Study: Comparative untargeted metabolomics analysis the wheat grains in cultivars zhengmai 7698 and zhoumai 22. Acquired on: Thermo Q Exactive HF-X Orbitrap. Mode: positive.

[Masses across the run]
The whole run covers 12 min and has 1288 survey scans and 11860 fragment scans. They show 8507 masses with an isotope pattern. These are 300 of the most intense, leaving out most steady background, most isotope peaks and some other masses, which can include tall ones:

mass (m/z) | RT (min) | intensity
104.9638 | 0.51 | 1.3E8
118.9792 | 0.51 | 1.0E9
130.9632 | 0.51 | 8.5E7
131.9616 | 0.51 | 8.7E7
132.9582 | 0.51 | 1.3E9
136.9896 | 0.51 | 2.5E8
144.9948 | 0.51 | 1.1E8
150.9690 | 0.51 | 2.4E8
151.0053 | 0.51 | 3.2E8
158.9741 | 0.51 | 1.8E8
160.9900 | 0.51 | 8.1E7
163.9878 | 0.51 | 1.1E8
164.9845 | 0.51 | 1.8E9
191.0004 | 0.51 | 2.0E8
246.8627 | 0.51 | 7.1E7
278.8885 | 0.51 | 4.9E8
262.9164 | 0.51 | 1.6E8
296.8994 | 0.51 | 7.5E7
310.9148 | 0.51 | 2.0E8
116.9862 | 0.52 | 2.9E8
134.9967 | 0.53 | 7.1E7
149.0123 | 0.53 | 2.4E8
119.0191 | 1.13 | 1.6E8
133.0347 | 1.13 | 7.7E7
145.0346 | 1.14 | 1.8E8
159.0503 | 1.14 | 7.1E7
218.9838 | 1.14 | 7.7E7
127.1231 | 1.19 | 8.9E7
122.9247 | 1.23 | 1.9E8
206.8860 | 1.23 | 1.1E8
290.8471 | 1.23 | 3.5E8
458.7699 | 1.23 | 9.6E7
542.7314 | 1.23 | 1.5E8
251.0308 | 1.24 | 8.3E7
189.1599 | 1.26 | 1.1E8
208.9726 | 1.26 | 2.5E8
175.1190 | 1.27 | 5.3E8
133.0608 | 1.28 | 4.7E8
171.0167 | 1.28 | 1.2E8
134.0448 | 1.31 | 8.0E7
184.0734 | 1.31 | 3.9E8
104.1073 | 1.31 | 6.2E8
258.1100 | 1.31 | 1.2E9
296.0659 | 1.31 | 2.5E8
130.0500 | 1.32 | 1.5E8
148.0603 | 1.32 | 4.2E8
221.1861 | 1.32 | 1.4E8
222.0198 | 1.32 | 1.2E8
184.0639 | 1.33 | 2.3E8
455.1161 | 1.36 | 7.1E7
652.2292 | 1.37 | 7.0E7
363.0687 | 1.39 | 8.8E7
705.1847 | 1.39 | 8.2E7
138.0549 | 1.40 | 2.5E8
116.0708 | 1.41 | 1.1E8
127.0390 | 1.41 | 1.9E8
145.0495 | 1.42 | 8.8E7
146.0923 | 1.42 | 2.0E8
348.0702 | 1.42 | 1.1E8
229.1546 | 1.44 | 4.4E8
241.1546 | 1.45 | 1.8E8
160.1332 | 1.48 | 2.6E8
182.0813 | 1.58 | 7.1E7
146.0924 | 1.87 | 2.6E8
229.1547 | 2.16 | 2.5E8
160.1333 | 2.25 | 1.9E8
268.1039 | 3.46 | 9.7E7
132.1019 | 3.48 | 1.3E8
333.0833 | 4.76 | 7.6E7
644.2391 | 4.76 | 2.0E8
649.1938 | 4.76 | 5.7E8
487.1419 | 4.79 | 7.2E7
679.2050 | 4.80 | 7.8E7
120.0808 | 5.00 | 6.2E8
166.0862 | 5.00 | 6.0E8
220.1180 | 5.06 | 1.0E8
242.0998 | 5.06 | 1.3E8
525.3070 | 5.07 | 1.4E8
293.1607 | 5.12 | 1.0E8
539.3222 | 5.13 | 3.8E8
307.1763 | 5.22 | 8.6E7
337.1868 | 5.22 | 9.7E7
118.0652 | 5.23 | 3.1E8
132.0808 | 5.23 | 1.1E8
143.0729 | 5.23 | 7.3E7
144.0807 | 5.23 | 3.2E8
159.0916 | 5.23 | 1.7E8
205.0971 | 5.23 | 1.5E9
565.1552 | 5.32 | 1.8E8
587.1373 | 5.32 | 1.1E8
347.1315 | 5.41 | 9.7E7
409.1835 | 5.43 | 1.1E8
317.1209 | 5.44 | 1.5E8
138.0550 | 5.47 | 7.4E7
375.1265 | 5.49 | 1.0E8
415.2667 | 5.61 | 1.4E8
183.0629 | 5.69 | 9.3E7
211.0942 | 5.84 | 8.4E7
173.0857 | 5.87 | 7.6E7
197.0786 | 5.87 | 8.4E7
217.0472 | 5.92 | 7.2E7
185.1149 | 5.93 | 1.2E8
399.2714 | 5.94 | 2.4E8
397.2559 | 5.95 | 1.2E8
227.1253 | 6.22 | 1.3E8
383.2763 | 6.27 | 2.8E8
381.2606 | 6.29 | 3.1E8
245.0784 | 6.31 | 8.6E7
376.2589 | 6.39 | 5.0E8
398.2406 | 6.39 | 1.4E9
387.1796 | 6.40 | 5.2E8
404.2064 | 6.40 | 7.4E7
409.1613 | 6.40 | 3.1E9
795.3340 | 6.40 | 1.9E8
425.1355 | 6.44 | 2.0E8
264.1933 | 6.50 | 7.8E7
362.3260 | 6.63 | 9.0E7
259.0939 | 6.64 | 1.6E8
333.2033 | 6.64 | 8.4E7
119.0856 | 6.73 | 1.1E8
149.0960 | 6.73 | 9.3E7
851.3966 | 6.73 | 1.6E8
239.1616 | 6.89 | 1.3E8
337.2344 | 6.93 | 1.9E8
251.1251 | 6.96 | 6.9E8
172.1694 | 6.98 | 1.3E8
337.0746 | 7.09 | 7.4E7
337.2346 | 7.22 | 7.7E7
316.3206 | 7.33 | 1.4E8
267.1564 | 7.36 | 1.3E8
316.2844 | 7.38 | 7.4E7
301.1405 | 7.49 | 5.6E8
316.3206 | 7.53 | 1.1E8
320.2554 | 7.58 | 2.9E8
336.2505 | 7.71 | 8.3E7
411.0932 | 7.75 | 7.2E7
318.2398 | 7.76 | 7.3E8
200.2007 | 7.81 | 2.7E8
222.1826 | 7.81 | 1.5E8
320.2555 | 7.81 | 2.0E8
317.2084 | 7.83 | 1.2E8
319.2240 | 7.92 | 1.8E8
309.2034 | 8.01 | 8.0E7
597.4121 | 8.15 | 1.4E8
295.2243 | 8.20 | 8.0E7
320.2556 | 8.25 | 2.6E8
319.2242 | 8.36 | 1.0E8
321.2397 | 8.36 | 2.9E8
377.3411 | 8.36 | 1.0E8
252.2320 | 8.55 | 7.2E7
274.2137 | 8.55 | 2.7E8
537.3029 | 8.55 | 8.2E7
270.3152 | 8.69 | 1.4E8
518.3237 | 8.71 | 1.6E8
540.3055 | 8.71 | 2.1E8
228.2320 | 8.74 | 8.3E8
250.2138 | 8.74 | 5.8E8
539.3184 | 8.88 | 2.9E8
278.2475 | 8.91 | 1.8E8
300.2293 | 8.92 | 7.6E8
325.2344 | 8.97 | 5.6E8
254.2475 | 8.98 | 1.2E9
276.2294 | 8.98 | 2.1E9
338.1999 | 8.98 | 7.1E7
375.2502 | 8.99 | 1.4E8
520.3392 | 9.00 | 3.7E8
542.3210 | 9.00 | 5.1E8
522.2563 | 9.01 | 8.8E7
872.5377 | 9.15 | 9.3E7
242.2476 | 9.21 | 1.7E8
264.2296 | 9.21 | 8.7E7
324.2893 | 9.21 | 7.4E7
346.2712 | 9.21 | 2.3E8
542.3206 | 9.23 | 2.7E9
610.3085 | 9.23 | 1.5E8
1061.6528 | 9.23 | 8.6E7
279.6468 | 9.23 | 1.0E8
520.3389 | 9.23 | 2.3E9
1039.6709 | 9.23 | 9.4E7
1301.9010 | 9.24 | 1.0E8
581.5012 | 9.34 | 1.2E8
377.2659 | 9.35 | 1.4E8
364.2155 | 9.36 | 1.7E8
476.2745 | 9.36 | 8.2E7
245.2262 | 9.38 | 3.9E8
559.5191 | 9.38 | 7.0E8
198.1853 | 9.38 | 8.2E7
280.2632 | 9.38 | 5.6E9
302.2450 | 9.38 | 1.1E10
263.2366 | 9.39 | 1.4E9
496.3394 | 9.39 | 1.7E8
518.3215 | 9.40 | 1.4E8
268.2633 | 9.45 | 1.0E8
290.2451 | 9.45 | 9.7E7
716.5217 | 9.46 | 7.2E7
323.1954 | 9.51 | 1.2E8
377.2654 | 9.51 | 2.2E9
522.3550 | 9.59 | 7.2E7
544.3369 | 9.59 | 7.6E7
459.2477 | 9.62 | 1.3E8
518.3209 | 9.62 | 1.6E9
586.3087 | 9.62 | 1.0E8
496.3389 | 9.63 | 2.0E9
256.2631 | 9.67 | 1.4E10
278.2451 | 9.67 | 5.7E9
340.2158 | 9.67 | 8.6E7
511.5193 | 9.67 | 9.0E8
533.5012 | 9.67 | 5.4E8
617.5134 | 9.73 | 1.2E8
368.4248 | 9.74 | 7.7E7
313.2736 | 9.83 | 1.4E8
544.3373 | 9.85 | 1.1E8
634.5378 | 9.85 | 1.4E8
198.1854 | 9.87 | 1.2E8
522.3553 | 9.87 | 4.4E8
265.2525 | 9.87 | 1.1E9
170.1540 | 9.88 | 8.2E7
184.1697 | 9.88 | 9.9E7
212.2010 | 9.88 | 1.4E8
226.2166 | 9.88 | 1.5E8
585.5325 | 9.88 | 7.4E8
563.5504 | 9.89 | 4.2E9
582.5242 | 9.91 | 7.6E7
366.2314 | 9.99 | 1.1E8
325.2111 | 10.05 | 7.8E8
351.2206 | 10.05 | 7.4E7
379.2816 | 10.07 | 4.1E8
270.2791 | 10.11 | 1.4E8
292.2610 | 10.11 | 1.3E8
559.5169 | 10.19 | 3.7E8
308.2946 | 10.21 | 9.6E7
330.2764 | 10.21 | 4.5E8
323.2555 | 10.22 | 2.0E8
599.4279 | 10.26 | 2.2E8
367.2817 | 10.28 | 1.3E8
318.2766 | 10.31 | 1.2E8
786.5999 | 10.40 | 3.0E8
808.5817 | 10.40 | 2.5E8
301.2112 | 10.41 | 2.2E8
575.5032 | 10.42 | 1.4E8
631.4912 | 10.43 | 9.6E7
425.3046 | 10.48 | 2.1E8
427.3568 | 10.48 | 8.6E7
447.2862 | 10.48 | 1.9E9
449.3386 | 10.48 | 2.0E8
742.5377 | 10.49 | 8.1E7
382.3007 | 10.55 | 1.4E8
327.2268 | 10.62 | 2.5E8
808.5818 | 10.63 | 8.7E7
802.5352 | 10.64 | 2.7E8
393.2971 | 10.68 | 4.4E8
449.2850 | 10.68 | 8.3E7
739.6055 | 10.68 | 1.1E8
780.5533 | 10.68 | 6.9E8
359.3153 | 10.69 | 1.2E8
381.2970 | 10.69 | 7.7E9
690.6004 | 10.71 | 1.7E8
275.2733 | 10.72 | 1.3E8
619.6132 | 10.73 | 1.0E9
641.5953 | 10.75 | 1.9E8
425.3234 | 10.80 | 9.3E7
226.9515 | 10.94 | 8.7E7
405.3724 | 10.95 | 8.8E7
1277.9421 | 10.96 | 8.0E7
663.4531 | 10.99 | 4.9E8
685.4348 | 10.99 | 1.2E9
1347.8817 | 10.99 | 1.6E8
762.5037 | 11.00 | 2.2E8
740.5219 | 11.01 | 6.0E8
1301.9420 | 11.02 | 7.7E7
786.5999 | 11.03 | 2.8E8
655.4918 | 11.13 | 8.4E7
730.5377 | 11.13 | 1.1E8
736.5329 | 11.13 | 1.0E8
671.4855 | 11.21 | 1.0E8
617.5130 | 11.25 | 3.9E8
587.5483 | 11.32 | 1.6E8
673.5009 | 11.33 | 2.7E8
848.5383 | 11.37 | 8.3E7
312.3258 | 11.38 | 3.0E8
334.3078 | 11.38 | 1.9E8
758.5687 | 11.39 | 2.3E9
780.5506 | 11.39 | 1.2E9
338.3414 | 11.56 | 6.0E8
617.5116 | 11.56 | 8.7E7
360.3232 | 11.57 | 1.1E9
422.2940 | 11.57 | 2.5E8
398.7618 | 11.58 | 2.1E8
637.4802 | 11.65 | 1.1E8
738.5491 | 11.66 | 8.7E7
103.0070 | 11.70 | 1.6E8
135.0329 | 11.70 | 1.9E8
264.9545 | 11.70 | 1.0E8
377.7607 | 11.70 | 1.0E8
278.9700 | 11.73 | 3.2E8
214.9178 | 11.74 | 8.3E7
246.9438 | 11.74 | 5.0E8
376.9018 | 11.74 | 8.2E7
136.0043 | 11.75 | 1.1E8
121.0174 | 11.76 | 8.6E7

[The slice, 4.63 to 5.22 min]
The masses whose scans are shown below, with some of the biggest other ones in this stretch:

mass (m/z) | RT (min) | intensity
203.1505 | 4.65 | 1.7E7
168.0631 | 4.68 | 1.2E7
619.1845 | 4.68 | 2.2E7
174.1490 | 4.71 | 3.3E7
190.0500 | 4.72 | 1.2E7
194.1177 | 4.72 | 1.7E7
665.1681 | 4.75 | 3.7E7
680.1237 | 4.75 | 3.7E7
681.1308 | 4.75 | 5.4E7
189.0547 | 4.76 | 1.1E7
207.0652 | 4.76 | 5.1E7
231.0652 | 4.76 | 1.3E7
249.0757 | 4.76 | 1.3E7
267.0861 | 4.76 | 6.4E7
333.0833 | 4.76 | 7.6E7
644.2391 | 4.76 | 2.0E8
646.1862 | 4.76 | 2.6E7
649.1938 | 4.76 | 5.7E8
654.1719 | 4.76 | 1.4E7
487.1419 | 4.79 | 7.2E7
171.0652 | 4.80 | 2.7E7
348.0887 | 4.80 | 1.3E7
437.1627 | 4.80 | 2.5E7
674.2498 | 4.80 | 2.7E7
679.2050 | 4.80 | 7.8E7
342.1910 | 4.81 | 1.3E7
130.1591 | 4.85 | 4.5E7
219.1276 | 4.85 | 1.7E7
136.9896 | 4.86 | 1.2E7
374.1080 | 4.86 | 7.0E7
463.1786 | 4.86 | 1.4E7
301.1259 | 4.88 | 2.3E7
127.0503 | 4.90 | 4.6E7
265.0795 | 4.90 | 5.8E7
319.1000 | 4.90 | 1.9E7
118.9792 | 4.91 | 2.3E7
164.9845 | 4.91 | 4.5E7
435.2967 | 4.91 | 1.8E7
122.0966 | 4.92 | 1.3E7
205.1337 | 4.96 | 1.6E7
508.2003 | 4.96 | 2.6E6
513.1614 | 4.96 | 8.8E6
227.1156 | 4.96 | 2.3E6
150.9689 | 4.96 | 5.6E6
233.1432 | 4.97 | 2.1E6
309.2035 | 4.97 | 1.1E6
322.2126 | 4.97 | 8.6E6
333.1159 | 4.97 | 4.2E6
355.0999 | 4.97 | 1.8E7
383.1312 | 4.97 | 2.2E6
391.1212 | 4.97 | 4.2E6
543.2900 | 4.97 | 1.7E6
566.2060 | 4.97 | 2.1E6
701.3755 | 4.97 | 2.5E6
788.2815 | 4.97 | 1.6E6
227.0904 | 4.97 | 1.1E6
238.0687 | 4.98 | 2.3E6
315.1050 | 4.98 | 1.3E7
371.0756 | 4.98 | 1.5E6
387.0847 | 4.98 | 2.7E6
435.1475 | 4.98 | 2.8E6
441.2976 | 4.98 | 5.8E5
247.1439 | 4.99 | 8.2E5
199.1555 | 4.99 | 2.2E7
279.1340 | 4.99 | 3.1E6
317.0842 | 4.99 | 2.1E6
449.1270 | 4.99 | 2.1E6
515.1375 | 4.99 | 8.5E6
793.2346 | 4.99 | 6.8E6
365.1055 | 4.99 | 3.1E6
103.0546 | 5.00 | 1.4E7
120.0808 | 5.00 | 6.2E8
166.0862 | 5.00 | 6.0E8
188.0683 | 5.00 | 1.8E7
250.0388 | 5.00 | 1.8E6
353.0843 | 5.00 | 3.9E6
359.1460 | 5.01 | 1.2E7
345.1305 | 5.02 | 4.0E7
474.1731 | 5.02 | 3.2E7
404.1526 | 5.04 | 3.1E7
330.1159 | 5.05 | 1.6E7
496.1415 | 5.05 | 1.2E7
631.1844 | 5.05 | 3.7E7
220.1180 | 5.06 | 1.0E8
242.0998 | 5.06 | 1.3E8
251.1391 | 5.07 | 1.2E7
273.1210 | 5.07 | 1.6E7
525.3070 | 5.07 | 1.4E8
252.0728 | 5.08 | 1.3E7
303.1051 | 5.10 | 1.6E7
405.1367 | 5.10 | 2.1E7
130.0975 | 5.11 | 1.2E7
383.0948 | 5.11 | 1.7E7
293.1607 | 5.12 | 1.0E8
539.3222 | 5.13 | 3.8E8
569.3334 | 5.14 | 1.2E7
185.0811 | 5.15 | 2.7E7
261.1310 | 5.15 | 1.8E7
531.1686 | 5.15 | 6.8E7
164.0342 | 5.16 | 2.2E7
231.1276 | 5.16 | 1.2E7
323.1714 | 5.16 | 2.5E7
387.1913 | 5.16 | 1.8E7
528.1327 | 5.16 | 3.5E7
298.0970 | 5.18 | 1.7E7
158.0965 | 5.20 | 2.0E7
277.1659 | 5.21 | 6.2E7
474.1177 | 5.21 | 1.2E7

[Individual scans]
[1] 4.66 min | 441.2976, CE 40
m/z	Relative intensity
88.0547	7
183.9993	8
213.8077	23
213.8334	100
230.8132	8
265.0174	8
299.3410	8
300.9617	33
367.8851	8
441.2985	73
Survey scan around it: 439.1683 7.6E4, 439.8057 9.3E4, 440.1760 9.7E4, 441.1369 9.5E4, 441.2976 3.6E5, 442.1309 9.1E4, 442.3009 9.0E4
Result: Tentative composition C26H42NaO4+. Another ion of the same compound would help confirm this. Much of the strong signal is not assigned to this ion.

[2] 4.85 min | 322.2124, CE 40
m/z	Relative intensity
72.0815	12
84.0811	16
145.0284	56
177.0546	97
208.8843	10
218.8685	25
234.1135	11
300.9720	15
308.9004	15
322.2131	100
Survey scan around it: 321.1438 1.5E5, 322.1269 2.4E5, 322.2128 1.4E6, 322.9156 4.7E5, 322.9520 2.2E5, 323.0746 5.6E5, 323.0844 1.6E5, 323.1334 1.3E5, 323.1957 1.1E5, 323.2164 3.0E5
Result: Likely formula C17H27N3O3 ([M+H]+, ion C17H28N3O3+). Estimated probability 0.93.
Peak assignments:
322.2131 C17H28N3O3+ (precursor)
234.1135 C13H16NO3+ (C4H12N2 lost)
177.0546 C10H9O3+
145.0284 C9H5O2+
84.0811 C5H10N+
72.0815 C4H10N+

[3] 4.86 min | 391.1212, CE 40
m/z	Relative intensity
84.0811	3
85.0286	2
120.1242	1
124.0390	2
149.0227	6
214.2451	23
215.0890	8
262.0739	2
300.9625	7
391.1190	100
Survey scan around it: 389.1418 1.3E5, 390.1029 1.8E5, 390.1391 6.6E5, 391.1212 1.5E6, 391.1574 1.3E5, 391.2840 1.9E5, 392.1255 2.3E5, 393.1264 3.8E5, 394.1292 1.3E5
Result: Losses from the precursor: C6H8O6 to 215.0890. Small ions: 85.0286 C4H5O2+, 84.0811 C5H10N+.

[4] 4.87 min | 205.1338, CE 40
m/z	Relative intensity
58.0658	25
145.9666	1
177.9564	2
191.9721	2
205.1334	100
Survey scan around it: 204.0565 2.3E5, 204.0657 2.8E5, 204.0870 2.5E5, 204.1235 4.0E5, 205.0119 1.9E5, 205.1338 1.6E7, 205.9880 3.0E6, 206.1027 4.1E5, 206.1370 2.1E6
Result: Likely formula C12H16N2O ([M+H]+, ion C12H17N2O+). Estimated probability 0.93.
Peak assignments:
205.1334 C12H17N2O+ (precursor)
58.0658 C3H8N+
Candidates for C12H16N2O [M+H]+, with the chance of each:
N-Methylcytisine, CN1CC2CC(C1)c1cccc(=O)n1C2, p=0.49
something else, p=0.51

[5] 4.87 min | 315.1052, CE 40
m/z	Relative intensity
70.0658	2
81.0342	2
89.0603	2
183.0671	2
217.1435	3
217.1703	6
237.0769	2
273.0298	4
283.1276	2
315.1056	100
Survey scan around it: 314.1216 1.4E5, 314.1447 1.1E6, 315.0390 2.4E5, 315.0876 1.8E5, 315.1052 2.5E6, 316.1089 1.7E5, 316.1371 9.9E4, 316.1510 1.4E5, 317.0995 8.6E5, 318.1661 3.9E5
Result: Small ions: 89.0603 C4H9O2+, 81.0342 C5H5O+, 70.0658 C4H8N+.

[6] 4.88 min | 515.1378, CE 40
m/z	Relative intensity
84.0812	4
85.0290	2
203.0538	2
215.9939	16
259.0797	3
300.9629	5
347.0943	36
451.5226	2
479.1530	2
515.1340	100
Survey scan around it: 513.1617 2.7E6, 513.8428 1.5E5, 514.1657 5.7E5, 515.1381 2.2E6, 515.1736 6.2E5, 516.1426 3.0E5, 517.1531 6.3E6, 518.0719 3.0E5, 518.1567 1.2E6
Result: Small ions: 85.0290 C4H5O2+, 84.0812 C5H10N+.

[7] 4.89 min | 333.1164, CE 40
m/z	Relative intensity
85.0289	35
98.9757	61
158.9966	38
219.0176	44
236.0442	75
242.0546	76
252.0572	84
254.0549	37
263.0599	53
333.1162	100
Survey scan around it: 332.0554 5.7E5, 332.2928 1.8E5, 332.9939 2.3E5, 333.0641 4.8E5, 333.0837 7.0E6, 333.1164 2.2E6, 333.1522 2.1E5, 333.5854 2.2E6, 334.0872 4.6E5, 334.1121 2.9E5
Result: Composition C12H22NaO9+; not identified further. A better scan would help confirm this. The spectrum may be mixed.

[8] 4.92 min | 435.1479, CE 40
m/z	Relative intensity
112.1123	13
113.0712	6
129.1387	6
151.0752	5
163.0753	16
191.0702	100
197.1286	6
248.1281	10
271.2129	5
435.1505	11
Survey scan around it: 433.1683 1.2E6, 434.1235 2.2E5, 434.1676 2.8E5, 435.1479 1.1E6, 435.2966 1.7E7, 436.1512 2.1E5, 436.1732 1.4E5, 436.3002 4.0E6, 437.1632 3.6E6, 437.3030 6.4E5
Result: Small ions: 129.1387 C7H17N2+, 113.0712 C5H9N2O+, 112.1123 C7H14N+. The spectrum may be mixed.

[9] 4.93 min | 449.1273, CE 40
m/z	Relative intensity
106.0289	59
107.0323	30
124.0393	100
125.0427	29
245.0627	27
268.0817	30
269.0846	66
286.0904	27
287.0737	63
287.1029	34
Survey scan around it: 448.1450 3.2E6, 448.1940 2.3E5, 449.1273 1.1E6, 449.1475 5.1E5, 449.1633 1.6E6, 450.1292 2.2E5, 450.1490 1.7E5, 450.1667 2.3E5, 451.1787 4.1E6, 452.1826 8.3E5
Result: Tentative composition C16H26NaO13+. Another ion of the same compound would help confirm this. The spectrum may be mixed.

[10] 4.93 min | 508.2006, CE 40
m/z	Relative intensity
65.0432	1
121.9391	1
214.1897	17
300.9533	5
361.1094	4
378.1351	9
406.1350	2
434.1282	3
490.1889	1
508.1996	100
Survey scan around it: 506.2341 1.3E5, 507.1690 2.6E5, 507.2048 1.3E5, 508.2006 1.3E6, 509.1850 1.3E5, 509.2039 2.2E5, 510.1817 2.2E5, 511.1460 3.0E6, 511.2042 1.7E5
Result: C27H23FN9O+ fits the precursor's mass; [M+H]+ of C27H22FN9O. Structure not assigned.
Peak assignments:
508.1996 C27H23FN9O+ (precursor)
490.1889 C27H21FN9+ (H2O lost)
434.1282 C23H13FN9+ (C4H10O lost)
378.1351 C23H16N5O+
361.1094 C23H13N4O+

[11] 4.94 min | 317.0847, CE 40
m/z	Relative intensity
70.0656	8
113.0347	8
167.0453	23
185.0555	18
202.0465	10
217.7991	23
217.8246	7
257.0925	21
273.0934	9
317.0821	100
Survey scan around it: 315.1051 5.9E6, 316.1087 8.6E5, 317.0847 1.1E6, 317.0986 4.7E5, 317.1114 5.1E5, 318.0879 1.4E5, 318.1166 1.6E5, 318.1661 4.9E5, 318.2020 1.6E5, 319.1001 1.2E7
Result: Small ions: 113.0347 C4H5N2O2+, 70.0656 C4H8N+.

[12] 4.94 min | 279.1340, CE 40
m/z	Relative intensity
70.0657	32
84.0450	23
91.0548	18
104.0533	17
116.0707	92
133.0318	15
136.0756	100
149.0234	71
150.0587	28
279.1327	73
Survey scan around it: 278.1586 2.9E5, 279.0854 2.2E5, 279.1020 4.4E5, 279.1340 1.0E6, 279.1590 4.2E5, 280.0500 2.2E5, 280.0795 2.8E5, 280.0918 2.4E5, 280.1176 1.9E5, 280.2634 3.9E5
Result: Tentative formulas, best first: C14H19N2O4+ 0.94. If right, neutral C14H18N2O4, [M+H]+. Assuming C14H19N2O4+: peaks explained: 149.0234 C8H5O3+, 136.0756 C8H10NO+, 116.0707 C5H10NO2+, 91.0548 C7H7+, 84.0450 C4H6NO+, 70.0657 C4H8N+. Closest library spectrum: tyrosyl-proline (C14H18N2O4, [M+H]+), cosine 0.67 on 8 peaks; too weak to name it. The spectrum may be mixed.

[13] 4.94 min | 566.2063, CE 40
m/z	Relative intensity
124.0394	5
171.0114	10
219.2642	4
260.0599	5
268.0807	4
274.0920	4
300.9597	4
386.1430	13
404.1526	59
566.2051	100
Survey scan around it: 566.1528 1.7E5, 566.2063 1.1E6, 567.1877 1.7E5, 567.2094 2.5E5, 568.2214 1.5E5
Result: Tentative composition C21H37NNaO15+. Estimated probability 0.66.
Peak assignments:
566.2051 C21H37NNaO15+ (precursor)
404.1526 C15H27NNaO10+
386.1430 C15H25NNaO9+
274.0920 C11H16NO7+
268.0807 C10H15NNaO6+
124.0394 C6H6NO2+

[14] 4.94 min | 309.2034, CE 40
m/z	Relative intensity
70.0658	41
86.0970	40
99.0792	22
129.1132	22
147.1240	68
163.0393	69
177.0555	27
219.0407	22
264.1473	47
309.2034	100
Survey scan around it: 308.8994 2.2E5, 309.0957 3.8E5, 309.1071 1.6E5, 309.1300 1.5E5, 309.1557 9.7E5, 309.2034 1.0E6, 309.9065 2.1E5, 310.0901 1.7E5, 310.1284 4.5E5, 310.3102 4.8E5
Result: Losses from the precursor: C2H7N to 264.1473. Small ions: 147.1240 C5H15N4O+, 129.1132 C5H13N4+, 86.0970 C5H12N+, 70.0658 C4H8N+. The spectrum may be mixed.

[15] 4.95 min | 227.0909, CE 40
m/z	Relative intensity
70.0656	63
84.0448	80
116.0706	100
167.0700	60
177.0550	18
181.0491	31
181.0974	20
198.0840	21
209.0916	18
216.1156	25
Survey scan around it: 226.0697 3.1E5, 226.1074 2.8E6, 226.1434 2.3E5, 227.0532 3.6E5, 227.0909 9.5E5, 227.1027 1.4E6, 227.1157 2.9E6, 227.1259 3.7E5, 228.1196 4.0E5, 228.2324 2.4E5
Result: Losses from the precursor: C2H6O to 181.0491, C2H4O2 to 167.0700. Small ions: 116.0706 C5H10NO2+, 84.0448 C4H6NO+, 70.0656 C4H8N+. The spectrum may be mixed.

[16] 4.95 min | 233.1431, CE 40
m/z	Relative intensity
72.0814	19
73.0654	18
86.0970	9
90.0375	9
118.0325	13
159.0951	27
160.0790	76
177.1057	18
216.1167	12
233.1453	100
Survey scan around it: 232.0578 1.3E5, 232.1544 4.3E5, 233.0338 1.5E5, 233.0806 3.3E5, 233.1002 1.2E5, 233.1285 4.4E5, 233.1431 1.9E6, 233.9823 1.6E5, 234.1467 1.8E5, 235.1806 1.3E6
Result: Losses from the precursor: NH3 to 216.1167. Tentative formulas, best first: C9H21N4OS+ 0.58. If right, neutral C9H20N4OS, [M+H]+. Assuming C9H21N4OS+: assigned ions: 216.1167 C9H18N3OS+, 177.1057 C7H17N2OS+, 160.0790 C7H14NOS+, 159.0951 C7H15N2S+, 118.0325 C4H8NOS+, 90.0375 C3H8NS+, 86.0970 C5H12N+, 73.0654 C4H9O+, 72.0814 C4H10N+.

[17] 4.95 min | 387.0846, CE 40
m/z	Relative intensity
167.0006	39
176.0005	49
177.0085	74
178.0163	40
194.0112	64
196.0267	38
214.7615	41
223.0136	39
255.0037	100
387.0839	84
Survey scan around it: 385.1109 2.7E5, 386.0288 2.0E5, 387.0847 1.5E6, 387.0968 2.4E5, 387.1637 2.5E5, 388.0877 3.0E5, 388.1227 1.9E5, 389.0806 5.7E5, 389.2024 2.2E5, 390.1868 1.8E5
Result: Not annotated.

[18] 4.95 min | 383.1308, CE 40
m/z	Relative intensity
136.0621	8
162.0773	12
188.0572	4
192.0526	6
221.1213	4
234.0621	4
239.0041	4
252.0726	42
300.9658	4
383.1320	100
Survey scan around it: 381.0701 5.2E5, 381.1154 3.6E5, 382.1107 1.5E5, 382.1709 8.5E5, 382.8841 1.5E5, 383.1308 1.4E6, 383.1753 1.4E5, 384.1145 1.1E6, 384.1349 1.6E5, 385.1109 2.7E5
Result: Tentative composition C14H19N6O7+. Estimated probability 0.58.
Peak assignments:
383.1320 C14H19N6O7+ (precursor)
252.0726 C9H10N5O4+
192.0526 C7H6N5O2+
188.0572 C8H6N5O+
136.0621 C5H6N5+

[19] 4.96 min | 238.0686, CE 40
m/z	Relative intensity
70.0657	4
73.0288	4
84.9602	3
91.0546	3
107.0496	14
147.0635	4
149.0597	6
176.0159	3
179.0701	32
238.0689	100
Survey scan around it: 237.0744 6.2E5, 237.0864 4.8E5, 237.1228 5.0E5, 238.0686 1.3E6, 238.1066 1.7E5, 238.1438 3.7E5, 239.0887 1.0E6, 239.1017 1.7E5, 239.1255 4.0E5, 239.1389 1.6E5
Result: Small ions: 107.0496 C7H7O+, 73.0288 C3H5O2+, 70.0657 C4H8N+.

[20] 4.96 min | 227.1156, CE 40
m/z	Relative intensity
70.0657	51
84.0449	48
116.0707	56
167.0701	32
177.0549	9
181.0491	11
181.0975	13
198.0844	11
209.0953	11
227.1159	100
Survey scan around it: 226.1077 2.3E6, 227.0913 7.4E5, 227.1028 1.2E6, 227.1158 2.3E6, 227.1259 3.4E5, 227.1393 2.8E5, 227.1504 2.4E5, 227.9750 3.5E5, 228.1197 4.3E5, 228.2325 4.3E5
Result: Likely formula C12H16N2O ([M+Na]+, ion C12H16N2NaO+). Another ion of the same compound would help confirm this. Estimated probability 0.87. The spectrum may be mixed.
Peak assignments:
227.1159 C12H16N2NaO+ (precursor)
167.0701 C10H10NNa+•
84.0449 C4H6NO+
70.0657 C4H8N+

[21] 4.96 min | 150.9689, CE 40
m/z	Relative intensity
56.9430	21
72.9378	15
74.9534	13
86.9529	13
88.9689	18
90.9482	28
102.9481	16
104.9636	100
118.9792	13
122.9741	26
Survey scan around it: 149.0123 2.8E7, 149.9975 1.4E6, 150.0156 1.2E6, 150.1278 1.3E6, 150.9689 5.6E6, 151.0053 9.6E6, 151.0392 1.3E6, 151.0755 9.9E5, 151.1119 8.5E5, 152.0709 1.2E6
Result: Likely inorganic or metal-containing ion. Estimated probability 0.80. The spectrum may be mixed.

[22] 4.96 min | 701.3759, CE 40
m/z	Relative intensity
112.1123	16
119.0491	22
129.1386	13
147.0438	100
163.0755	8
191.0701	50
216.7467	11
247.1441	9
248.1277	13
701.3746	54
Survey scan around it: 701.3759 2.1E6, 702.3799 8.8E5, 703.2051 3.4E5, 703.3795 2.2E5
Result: Small ions: 129.1386 C7H17N2+, 112.1123 C7H14N+.

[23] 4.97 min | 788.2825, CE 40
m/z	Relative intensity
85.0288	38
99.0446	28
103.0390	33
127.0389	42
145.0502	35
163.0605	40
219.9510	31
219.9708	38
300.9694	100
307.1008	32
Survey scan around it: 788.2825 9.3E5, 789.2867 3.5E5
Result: Small ions: 103.0390 C4H7O3+, 99.0446 C5H7O2+, 85.0288 C4H5O2+.

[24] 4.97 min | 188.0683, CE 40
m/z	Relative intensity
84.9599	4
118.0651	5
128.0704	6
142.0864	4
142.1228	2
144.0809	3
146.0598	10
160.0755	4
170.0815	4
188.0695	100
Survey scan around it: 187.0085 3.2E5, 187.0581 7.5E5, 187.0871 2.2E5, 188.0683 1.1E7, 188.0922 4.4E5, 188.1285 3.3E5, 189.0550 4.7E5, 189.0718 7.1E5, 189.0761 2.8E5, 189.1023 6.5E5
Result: Composition C9H11NNaO2+; not identified further. Another ion of the same compound would help confirm this.

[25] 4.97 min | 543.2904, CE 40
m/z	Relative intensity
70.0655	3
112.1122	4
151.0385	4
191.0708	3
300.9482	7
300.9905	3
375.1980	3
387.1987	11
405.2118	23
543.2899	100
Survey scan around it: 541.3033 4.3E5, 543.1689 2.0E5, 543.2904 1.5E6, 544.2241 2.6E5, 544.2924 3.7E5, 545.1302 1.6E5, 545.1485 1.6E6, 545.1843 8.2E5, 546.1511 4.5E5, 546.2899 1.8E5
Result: Small ions: 112.1122 C7H14N+, 70.0655 C4H8N+.

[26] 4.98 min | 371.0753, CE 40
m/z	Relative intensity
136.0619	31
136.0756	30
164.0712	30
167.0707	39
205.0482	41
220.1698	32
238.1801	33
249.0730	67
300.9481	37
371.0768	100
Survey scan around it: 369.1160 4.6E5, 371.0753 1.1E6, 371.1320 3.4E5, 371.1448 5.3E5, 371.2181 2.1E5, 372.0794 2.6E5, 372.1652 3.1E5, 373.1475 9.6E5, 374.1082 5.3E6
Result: No annotation.

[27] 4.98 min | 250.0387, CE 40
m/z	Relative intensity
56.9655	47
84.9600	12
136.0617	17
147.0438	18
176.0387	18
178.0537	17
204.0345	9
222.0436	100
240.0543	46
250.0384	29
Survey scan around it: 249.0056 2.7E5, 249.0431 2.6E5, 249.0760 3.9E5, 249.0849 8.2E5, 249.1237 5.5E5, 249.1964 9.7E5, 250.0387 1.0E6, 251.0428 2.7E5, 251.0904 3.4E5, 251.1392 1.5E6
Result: Likely calcium adduct ion: CaC10H12NO4+. Estimated probability 0.60.

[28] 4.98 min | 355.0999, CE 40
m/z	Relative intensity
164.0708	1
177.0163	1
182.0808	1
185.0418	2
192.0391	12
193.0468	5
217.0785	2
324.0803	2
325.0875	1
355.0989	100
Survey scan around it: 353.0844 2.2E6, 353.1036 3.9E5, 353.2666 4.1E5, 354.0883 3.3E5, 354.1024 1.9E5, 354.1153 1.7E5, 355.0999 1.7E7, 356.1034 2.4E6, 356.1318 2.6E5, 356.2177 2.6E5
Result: [M+Na]+ of C14H20O9; a weak lead is Leonuriside A, COc1cc(O)cc(OC)c1OC1OC(CO)C(O)C(O)C1O or something close to it. Estimated probability 0.52. Likely class: Organooxygen compounds.
Peak assignments:
355.0989 C14H20NaO9+ (precursor)
193.0468 C8H10NaO4+
192.0391 C8H9NaO4+•
185.0418 C6H10NaO5+
177.0163 C7H6NaO4+
Candidates for C14H20O9 [M+Na]+, with the chance of each:
Leonuriside A, COc1cc(O)cc(OC)c1OC1OC(CO)C(O)C(O)C1O, p=0.32
Koaburaside, COc1cc(OC2OC(CO)C(O)C(O)C2O)cc(OC)c1O, p=0.16
something else, p=0.52

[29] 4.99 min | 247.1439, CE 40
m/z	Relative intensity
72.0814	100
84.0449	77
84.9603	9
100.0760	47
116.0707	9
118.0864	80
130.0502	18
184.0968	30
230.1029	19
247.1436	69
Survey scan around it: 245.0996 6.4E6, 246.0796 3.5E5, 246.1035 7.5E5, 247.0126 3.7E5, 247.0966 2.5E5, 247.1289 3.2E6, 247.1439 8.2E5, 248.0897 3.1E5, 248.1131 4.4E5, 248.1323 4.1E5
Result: Tentative composition C14H19N2O2+. Another ion of the same compound would help confirm this. Estimated probability 0.88. The spectrum may be mixed.
Peak assignments:
247.1436 C14H19N2O2+ (precursor)
118.0864 C5H12NO2+
116.0707 C5H10NO2+
100.0760 C5H10NO+
84.0449 C4H6NO+
72.0814 C4H10N+

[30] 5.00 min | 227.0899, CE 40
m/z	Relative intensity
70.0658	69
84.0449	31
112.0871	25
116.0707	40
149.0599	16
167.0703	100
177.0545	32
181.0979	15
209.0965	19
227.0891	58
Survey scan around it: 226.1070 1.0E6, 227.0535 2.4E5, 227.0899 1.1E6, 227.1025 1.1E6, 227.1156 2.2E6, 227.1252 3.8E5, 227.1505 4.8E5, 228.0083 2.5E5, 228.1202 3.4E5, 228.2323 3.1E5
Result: Losses from the precursor: C2H4O2 to 167.0703. Small ions: 116.0707 C5H10NO2+, 112.0871 C5H10N3+, 84.0449 C4H6NO+, 70.0658 C4H8N+. The spectrum may be mixed.

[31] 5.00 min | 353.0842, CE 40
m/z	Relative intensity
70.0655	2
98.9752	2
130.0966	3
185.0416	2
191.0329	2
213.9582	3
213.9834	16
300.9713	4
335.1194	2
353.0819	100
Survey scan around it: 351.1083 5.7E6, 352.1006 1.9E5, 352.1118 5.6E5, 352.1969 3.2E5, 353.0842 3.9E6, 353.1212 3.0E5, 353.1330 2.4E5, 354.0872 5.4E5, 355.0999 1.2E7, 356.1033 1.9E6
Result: Losses from the precursor: C6H10O5 to 191.0329. Small ions: 70.0655 C4H8N+.

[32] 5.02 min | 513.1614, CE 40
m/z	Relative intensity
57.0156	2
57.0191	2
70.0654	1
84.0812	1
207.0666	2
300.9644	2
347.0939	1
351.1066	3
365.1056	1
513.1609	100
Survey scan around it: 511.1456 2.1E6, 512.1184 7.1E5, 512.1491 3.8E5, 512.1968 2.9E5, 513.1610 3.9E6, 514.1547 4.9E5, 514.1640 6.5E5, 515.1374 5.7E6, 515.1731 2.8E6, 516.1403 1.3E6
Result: Small ions: 84.0812 C5H10N+, 70.0654 C4H8N+.

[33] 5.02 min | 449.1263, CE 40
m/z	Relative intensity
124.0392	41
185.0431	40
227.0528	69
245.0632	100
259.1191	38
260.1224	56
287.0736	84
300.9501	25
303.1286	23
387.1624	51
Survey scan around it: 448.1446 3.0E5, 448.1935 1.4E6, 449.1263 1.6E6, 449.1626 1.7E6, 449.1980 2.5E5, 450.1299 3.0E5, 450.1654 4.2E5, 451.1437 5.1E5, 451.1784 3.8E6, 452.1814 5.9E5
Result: Losses from the precursor: C6H10O5 to 287.0736. The spectrum may be mixed.

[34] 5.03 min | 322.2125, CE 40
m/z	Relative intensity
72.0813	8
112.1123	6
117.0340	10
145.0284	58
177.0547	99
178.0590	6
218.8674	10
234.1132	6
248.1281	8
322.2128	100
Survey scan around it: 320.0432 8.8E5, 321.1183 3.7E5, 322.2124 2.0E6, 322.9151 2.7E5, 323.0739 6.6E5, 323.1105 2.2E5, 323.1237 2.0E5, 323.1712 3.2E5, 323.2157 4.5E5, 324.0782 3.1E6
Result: Likely formula C17H27N3O3 ([M+H]+, ion C17H28N3O3+). Estimated probability 0.97. Likely class: Phenols.
Peak assignments:
322.2128 C17H28N3O3+ (precursor)
248.1281 C14H18NO3+ (C3H10N2 lost)
234.1132 C13H16NO3+ (C4H12N2 lost)
177.0547 C10H9O3+
145.0284 C9H5O2+
117.0340 C8H5O+
112.1123 C7H14N+
72.0813 C4H10N+

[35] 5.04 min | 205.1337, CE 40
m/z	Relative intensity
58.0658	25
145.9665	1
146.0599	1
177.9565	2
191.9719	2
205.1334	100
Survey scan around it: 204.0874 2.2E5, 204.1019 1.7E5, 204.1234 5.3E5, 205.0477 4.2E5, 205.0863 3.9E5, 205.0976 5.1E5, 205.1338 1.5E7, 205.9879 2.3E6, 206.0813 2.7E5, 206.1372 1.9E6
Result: Likely formula C12H16N2O ([M+H]+, ion C12H17N2O+). Estimated probability 0.93.
Peak assignments:
205.1334 C12H17N2O+ (precursor)
146.0599 C9H8NO+ (C3H9N lost)
58.0658 C3H8N+
Candidates for C12H16N2O [M+H]+, with the chance of each:
N-Methylcytisine, CN1CC2CC(C1)c1cccc(=O)n1C2, p=0.49
something else, p=0.51

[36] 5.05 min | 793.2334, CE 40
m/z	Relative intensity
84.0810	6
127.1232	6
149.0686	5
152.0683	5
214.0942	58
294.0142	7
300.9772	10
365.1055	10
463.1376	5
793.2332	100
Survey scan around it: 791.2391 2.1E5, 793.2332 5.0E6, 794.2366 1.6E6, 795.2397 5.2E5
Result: Small ions: 127.1232 C7H15N2+, 84.0810 C5H10N+.

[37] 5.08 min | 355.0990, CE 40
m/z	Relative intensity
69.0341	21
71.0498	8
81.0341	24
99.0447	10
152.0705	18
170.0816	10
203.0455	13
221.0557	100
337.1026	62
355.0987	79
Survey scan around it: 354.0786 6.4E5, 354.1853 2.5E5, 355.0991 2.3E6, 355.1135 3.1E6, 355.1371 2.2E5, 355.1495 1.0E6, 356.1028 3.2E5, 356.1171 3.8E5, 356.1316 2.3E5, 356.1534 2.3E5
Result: Small ions: 99.0447 C5H7O2+, 81.0341 C5H5O+, 71.0498 C4H7O+, 69.0341 C4H5O+. The spectrum may be mixed.

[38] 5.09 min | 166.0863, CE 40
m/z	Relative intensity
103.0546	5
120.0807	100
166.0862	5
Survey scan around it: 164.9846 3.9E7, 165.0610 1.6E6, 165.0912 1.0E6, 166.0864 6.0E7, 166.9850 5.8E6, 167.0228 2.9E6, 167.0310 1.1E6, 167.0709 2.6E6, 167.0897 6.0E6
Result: Composition C9H12NO2+; not identified further. Estimated probability 1.00. Likely class: Carboxylic acids and derivatives. Possibly formed in the source.
Peak assignments:
166.0862 C9H12NO2+ (precursor)
120.0807 C8H10N+ (CH2O2 lost)
103.0546 C8H7+ (CH5NO2 lost)

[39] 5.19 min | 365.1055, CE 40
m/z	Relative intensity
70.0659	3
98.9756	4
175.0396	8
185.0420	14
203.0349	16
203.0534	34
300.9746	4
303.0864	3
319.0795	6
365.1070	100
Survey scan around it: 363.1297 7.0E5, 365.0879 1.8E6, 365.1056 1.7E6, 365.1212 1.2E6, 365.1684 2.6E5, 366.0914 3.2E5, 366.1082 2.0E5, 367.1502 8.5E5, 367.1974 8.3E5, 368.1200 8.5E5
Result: Composition C12H22NaO11+; not identified further. Estimated probability 0.94.
Peak assignments:
365.1070 C12H22NaO11+ (precursor)
203.0534 C6H12NaO6+
185.0420 C6H10NaO5+
175.0396 C10H7O3+

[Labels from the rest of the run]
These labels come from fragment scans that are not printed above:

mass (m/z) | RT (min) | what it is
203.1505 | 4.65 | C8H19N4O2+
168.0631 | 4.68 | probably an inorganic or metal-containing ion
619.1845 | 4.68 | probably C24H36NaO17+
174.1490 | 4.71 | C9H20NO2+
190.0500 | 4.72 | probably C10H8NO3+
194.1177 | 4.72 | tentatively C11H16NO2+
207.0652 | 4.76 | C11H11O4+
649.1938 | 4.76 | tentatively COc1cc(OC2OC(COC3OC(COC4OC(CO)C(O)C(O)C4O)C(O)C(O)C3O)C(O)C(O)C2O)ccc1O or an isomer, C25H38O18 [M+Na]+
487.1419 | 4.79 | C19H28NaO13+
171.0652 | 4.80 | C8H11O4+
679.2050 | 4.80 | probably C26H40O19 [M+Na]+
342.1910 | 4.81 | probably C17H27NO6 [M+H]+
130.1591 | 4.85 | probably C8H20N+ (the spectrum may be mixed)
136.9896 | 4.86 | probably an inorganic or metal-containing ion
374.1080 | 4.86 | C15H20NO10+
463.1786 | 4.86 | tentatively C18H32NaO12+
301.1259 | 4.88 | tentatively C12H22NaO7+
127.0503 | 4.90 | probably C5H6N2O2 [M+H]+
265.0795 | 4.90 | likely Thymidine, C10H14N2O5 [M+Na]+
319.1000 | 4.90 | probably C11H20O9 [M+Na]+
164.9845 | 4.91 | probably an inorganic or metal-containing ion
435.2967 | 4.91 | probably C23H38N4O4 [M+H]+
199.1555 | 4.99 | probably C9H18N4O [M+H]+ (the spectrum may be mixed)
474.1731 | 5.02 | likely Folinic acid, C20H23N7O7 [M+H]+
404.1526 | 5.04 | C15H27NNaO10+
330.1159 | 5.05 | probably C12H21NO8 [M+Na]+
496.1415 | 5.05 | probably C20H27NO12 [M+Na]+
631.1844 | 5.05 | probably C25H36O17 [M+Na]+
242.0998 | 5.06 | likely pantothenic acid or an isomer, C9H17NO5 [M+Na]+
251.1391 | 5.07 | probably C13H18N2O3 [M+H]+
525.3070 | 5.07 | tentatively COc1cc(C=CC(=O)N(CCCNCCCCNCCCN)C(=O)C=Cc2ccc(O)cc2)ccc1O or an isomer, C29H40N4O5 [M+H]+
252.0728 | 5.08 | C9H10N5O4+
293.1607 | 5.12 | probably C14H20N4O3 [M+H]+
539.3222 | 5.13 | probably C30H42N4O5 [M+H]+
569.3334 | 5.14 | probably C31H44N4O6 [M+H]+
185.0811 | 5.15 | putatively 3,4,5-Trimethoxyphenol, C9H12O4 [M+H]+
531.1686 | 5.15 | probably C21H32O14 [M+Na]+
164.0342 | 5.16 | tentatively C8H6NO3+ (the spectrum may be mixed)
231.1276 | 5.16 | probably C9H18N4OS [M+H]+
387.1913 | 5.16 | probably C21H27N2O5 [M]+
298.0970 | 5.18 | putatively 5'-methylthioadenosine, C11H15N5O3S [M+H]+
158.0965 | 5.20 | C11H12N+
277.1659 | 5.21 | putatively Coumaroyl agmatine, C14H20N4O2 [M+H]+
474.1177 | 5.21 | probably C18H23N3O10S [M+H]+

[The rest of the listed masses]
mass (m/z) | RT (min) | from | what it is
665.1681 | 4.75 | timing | probably [M+K]+ of the molecule that gives 649.1938 (C25H38O18)
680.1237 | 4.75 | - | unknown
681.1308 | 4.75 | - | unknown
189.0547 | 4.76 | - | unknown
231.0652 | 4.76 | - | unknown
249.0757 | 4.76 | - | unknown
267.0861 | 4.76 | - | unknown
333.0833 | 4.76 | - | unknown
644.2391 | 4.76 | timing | probably [M+NH4]+ of the molecule that gives 649.1938 (C25H38O18)
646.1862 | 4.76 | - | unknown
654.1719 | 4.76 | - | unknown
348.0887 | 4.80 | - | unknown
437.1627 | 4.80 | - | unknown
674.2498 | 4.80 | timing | probably [M+NH4]+ of the molecule that gives 679.2050 (C26H40O19)
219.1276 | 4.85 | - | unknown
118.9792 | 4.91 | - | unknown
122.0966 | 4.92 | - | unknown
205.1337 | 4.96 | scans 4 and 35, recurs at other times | probably C12H16N2O [M+H]+ (perhaps background, or a peak's tail)
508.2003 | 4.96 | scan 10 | probably C27H22FN9O [M+H]+
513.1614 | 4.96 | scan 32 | unknown
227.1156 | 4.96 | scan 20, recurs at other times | probably C12H16N2O [M+Na]+ (the spectrum may be mixed) (perhaps background, or a peak's tail)
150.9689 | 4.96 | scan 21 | probably an inorganic or metal-containing ion
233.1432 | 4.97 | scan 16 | unknown
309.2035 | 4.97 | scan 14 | unknown
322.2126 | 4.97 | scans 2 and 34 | probably C17H27N3O3 [M+H]+
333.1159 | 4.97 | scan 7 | probably C12H22NaO9+ (the spectrum may be mixed)
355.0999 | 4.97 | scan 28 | tentatively Leonuriside A or an isomer, C14H20O9 [M+Na]+
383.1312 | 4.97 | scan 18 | tentatively C14H19N6O7+
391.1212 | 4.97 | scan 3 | unknown
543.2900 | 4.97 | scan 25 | unknown
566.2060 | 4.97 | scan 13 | tentatively C21H37NNaO15+
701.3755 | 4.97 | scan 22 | unknown
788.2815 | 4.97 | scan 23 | unknown
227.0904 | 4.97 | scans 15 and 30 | unknown
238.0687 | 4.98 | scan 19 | unknown
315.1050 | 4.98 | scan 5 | unknown
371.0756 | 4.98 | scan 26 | unknown
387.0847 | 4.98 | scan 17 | unknown
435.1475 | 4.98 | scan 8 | unknown
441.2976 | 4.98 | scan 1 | tentatively C26H42NaO4+ (the spectrum may be mixed)
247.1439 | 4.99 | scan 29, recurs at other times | tentatively C14H19N2O2+ (the spectrum may be mixed) (perhaps background, or a peak's tail)
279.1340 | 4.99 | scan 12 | unknown
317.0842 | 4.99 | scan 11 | unknown
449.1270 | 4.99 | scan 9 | tentatively C16H26NaO13+ (the spectrum may be mixed)
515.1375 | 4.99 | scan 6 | unknown
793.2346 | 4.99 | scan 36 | unknown
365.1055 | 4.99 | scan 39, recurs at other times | C12H22NaO11+ (perhaps background, or a peak's tail)
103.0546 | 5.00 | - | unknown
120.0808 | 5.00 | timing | probably an in-source fragment of the molecule that gives 166.0862 (C9H12NO2+)
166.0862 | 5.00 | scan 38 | C9H12NO2+
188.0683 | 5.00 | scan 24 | probably C9H11NNaO2+
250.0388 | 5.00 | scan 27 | probably a calcium adduct ion
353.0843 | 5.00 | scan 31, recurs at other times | unknown (perhaps background, or a peak's tail)
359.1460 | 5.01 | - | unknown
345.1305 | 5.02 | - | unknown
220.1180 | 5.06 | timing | probably [M+H]+ of the molecule that gives 242.0998 (likely pantothenic acid or an isomer)
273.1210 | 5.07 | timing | probably [M+Na]+ of the molecule that gives 251.1391 (C13H18N2O3)
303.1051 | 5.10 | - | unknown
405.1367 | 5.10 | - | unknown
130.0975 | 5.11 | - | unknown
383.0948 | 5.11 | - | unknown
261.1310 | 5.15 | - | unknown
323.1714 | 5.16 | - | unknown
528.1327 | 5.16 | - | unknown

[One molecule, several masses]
- At 4.76 min, 3 masses probably come from one molecule, tentatively COc1cc(OC2OC(COC3OC(COC4OC(CO)C(O)C(O)C4O)C(O)C(O)C3O)C(O)C(O)C2O)ccc1O or an isomer (C25H38O18): 649.1938 [M+Na]+, 644.2391 [M+NH4]+ and 665.1681 [M+K]+.
- At 4.80 min, 2 masses probably come from one molecule, C26H40O19: 679.2050 [M+Na]+ and 674.2498 [M+NH4]+.
- At 5.06 min, 2 masses probably come from one molecule, likely pantothenic acid or an isomer (C9H17NO5): 242.0998 [M+Na]+ and 220.1180 [M+H]+.
- At 5.07 min, 2 masses probably come from one molecule, C13H18N2O3: 251.1391 [M+H]+ and 273.1210 [M+Na]+.